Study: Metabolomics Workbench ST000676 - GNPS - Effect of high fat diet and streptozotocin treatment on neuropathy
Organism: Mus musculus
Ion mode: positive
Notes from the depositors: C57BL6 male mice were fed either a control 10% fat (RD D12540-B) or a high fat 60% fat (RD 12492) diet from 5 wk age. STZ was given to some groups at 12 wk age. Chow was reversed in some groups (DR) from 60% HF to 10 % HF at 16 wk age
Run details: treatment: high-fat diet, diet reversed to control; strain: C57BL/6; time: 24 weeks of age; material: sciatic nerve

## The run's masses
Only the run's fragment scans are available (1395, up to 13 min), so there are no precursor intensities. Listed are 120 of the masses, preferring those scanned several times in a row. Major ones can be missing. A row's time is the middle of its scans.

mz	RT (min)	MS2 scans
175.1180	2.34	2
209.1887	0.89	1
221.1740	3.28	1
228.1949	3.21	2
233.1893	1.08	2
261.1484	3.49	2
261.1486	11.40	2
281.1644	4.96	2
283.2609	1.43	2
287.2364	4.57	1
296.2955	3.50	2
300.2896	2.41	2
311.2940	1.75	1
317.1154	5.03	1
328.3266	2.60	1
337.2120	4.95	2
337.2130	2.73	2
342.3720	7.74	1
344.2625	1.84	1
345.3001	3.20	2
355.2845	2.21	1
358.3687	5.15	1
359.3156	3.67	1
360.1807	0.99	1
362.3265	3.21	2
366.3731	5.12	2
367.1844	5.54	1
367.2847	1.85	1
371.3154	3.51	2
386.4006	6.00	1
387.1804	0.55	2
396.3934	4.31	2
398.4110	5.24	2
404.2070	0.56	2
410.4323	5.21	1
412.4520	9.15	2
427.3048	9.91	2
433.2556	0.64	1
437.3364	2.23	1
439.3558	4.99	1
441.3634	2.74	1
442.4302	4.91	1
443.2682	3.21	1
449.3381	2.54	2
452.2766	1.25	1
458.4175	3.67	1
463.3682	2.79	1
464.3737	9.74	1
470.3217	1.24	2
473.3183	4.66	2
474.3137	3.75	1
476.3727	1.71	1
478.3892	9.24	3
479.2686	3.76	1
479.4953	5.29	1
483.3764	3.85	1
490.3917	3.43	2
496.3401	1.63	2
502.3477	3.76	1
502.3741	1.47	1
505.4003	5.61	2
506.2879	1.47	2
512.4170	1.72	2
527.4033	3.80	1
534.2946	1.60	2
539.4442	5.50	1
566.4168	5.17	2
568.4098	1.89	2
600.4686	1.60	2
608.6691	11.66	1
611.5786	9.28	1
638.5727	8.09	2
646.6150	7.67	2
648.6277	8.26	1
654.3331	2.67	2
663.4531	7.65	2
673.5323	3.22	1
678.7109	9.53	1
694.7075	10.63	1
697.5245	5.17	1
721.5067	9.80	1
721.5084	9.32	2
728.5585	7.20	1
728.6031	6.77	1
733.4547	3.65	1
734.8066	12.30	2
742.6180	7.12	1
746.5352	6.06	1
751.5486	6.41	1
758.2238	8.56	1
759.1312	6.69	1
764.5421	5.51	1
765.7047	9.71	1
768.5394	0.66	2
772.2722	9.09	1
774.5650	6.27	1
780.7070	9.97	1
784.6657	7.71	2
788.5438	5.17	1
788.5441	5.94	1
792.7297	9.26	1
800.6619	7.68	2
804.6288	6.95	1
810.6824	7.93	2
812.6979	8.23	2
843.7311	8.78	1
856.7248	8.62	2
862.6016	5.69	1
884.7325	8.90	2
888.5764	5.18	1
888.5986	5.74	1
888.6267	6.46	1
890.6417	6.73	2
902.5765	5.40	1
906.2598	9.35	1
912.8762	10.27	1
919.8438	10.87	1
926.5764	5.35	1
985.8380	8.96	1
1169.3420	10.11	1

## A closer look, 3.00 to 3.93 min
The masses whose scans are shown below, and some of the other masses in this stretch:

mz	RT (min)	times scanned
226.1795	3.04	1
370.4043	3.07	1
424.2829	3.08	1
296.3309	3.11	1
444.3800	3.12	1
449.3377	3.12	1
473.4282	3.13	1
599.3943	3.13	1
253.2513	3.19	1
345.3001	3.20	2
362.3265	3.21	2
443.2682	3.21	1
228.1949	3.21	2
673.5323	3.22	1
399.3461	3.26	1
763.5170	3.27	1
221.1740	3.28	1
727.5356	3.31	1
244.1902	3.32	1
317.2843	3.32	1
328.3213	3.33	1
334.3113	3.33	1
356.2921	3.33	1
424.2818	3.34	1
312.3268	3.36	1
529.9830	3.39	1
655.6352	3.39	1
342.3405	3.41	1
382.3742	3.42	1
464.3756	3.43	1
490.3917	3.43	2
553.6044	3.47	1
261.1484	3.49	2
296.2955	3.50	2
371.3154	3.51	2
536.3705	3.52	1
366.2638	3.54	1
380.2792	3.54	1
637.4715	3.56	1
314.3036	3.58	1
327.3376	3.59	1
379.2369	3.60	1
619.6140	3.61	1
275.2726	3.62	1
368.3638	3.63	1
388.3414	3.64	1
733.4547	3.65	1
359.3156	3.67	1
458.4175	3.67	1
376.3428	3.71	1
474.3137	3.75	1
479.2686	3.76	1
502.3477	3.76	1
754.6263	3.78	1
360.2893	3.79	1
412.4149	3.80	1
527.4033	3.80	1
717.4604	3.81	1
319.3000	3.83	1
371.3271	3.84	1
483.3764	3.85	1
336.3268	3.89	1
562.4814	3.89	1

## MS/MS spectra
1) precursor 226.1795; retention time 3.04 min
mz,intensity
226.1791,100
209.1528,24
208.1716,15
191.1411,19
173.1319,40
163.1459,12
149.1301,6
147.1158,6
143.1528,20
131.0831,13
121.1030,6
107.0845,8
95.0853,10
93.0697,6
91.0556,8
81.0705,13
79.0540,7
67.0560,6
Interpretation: Composition C13H24NO2+; not identified further. (p = 1.00).
Assigned peaks: 79.0540: C6H7+; 81.0705: C6H9+; 93.0697: C7H9+; 95.0853: C7H11+; 107.0845: C8H11+; 147.1158: C11H15+; 173.1319: C13H17+ loss of 2 H2O + NH3; 209.1528: C13H21O2+ loss of NH3; 226.1791: precursor

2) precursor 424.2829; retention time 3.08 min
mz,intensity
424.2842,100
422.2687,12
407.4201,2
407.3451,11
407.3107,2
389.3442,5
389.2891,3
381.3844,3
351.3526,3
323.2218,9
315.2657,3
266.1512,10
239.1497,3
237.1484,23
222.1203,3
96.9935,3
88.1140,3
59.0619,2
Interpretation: Best ion formula, uncertain: C27H38NO3+. This scan alone may not settle the call.

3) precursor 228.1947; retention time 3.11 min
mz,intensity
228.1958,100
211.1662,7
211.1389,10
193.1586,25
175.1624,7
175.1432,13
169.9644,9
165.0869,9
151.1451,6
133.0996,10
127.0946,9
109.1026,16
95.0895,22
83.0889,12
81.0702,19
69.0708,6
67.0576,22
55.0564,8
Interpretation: Best ion formula, uncertain: C13H26NO2+.

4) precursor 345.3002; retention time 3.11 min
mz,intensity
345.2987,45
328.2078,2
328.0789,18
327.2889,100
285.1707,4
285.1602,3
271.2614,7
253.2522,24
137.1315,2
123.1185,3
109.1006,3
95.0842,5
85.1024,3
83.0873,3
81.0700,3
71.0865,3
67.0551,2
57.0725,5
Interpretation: Tentatively the lipid MG 17:0 (C20H40O4, [M+H]+). (p = 0.62).
Assigned peaks: 253.2522: C17H33O+ loss of C3H8O3; 271.2614: C17H35O2+ loss of C3H6O2; 327.2889: C20H39O3+ loss of H2O; 345.2987: precursor

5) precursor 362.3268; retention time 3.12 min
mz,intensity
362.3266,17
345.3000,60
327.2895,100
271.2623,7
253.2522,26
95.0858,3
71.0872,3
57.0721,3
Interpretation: Comes out with scan 4, and together they fit one molecule, C20H40O4, as [M+H]+ there and [M+NH4]+ here. Probably MG 17:0, C20H40O4, as [M+NH4]+. (p = 0.83).
Assigned peaks: 253.2522: C17H33O+; 271.2623: C17H35O2+ loss of C3H9NO2; 327.2895: C20H39O3+ loss of H2O + NH3; 345.3000: C20H41O4+ loss of NH3; 362.3266: precursor

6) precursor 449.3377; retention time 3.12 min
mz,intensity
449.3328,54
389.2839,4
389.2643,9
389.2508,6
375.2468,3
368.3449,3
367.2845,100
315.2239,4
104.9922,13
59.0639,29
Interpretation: Formula candidates: C26H45N2O4+, score 0.28. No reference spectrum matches.

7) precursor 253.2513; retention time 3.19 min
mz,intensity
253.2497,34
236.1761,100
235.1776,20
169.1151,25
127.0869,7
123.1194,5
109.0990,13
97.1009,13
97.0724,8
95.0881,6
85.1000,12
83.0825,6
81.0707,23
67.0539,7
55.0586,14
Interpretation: Best ion formula, uncertain: C17H33O+. This scan alone may not settle the call.

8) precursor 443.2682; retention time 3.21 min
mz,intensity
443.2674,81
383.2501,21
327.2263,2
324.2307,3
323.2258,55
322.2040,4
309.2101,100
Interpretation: Formula candidates: C29H35N2O2+, score 0.14. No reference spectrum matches.

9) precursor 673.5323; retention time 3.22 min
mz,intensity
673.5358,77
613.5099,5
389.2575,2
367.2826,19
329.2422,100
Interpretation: Formula candidates: C37H74N2O6P+, score 0.08. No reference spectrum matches.

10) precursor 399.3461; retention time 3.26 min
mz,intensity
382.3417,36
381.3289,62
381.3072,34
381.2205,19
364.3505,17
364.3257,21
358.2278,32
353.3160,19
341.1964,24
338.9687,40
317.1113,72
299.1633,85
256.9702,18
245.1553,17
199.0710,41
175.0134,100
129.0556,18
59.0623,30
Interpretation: Best ion formula, uncertain: C24H47O4+.

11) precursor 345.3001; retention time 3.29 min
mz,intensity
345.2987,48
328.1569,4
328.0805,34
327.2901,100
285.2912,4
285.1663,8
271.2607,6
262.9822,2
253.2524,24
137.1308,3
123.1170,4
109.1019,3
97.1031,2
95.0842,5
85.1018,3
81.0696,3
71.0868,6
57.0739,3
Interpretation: Elutes with scan 5, and the two masses fit one molecule, C20H40O4, as [M+NH4]+ there and [M+H]+ here. Tentatively the lipid MG 17:0 (C20H40O4, [M+H]+). This scan alone may not settle the call. (p = 0.59).
Assigned peaks: 253.2524: C17H33O+ loss of C3H8O3; 327.2901: C20H39O3+ loss of H2O; 345.2987: precursor

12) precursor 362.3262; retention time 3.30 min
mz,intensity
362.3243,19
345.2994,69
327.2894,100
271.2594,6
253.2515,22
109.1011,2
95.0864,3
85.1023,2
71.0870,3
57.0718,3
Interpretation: Elutes with scan 4, and together they fit one molecule, C20H40O4, as [M+H]+ there and [M+NH4]+ here. Probably MG 17:0, C20H40O4, as [M+NH4]+. (p = 0.83).
Assigned peaks: 253.2515: C17H33O+; 327.2894: C20H39O3+ loss of H2O + NH3; 345.2994: C20H41O4+ loss of NH3; 362.3243: precursor

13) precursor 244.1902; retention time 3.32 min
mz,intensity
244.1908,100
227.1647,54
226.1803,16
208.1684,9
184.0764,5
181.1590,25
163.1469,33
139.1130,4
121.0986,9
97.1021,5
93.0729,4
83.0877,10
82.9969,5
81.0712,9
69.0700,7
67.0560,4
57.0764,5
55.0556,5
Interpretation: Composition C13H26NO3+; not identified further. This scan alone may not settle the call. (p = 0.97).
Assigned peaks: 69.0700: C5H9+; 97.1021: C7H13+; 181.1590: C12H21O+ loss of CH5NO2; 208.1684: C13H22NO+ loss of 2 H2O; 226.1803: C13H24NO2+ loss of H2O; 227.1647: C13H23O3+ loss of NH3; 244.1908: precursor

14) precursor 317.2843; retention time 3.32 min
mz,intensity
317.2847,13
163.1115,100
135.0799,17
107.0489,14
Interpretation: Best ion formula, uncertain: C22H37O+. (p = 0.75).
Assigned peaks: 107.0489: C7H7O+; 135.0799: C9H11O+; 163.1115: C11H15O+; 317.2847: precursor

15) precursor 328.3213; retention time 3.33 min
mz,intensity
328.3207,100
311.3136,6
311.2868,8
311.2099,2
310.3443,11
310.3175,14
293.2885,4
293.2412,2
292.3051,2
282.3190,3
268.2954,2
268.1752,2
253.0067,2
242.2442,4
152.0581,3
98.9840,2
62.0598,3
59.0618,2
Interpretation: Best ion formula, uncertain: C20H42NO2+.

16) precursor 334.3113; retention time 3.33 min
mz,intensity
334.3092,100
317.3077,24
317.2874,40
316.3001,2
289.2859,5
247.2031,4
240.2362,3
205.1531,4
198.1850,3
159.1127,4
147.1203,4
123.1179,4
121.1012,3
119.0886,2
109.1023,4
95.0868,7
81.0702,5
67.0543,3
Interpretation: Composition C22H40NO+; not identified further. This scan alone may not settle the call.

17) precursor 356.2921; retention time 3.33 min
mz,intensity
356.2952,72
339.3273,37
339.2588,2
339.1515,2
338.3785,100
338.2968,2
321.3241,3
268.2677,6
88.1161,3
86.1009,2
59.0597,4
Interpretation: Composition C22H39NNaO+; not identified further. This ion alone may not settle the call.

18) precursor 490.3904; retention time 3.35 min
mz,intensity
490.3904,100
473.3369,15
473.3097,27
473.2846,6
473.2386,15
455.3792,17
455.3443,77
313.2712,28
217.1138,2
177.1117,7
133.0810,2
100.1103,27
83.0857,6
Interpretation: Best ion formula, uncertain: C30H52NO4+. This scan alone may not settle the call.

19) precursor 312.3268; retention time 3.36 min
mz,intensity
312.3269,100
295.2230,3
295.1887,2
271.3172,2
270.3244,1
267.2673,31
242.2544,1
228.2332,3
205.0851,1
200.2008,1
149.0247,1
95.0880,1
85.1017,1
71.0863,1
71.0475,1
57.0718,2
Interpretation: Composition C20H42NO+; not identified further. (p = 0.99).
Assigned peaks: 228.2332: C14H30NO+ loss of C6H12; 267.2673: C18H35O+ loss of C2H7N; 312.3269: precursor

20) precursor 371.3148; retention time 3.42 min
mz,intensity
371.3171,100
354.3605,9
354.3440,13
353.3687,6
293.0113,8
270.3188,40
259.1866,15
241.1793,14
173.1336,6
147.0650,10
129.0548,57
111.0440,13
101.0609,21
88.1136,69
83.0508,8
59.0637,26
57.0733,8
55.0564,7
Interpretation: Likely formula C22H42O4 ([M+H]+, ion C22H43O4+).

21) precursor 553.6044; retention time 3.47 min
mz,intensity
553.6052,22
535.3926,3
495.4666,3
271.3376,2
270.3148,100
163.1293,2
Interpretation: Formula candidates: C36H77N2O+, score 0.17. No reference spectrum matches.

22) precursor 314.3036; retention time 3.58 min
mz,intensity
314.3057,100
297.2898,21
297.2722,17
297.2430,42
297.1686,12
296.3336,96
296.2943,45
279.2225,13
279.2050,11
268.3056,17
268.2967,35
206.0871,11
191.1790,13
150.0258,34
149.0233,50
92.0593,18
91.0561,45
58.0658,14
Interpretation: Precursor loses H2O to 296.2943, CH2O2 to 268.2967. Fragments with one fitting formula: 58.0658 C3H8N+. No confident formula. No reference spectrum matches.

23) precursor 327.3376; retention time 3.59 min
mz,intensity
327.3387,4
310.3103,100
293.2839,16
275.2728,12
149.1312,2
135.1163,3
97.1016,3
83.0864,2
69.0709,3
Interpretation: Likely formula C20H42N2O ([M+H]+, ion C20H43N2O+). (p = 0.87).
Assigned peaks: 310.3103: C20H40NO+ loss of NH3; 327.3387: precursor

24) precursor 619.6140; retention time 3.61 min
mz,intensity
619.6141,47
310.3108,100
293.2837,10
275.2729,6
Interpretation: Composition C40H79N2O2+; not identified further. (p = 0.95).
Assigned peaks: 275.2729: C20H35+; 293.2837: C20H37O+; 310.3108: C20H40NO+; 619.6141: precursor

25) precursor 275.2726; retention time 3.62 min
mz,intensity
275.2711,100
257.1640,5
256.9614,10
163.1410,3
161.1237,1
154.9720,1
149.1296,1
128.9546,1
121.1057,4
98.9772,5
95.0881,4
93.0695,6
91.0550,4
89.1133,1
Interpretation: Best ion formula, uncertain: C20H35+. May be an in-source fragment.

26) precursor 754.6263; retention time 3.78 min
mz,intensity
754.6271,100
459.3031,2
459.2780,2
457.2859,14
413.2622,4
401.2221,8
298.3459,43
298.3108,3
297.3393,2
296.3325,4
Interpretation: Formula candidates: C48H85NO3P+, score 0.15. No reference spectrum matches.

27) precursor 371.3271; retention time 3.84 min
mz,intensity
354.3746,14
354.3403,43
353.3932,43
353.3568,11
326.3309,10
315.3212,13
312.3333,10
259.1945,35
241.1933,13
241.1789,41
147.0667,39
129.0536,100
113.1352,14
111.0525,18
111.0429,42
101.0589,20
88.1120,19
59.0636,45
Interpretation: Fragments with one fitting formula: 88.1120 C5H14N+. No confident formula. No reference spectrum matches.

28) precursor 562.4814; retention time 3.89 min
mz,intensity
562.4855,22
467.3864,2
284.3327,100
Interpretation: Formula candidates: C35H64NO4+, score 0.67. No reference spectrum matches.

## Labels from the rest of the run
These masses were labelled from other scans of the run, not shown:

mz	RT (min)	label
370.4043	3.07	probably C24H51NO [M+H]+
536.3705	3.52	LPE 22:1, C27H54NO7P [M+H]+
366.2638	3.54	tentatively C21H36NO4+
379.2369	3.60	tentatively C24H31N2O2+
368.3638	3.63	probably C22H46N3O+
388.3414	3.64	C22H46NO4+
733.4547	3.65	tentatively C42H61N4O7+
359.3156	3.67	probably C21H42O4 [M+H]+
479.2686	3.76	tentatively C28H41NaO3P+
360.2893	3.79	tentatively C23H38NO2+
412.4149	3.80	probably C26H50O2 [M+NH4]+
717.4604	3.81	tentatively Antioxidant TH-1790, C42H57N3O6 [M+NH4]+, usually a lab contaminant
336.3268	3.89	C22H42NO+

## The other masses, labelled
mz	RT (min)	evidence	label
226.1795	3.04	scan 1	C13H24NO2+
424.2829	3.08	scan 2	tentatively C27H38NO3+
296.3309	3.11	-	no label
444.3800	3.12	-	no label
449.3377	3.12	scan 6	no label
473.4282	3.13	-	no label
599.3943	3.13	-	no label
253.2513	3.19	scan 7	tentatively C17H33O+
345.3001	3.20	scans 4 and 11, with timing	probably [M+H]+ of the molecule that gives 362.3265 (likely MG 17:0)
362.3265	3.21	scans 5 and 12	likely MG 17:0, C20H40O4 [M+NH4]+
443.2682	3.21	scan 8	no label
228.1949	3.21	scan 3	tentatively C13H26NO2+
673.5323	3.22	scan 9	no label
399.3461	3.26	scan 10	tentatively C24H47O4+
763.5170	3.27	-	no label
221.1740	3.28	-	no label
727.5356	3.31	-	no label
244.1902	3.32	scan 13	probably C13H26NO3+
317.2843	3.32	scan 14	tentatively C22H37O+
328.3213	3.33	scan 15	tentatively C20H42NO2+
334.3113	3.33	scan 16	probably C22H40NO+
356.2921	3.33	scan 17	probably C22H39NNaO+
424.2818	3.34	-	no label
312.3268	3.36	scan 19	C20H42NO+
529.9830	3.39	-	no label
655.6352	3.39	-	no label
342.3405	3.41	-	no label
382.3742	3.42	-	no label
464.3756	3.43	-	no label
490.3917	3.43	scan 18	tentatively C30H52NO4+
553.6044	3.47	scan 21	no label
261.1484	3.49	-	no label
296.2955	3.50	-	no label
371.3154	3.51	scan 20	probably C22H42O4 [M+H]+
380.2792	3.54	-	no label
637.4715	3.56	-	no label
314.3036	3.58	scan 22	no label
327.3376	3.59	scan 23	probably C20H42N2O [M+H]+
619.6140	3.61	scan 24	C40H79N2O2+
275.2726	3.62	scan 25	tentatively C20H35+
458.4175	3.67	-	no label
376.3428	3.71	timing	probably [M+NH4]+ of the molecule that gives 359.3156 (C21H42O4)
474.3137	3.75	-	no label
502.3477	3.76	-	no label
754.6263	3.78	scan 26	no label
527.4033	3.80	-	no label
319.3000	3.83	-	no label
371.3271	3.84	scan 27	no label
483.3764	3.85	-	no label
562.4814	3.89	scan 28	no label

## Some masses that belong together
- At 3.21 min, 2 masses probably come from one molecule, likely MG 17:0 (C20H40O4): 362.3265 [M+NH4]+ and 345.3001 [M+H]+.
- At 3.67 min, 2 masses probably come from one molecule, C21H42O4: 359.3156 [M+H]+ and 376.3428 [M+NH4]+.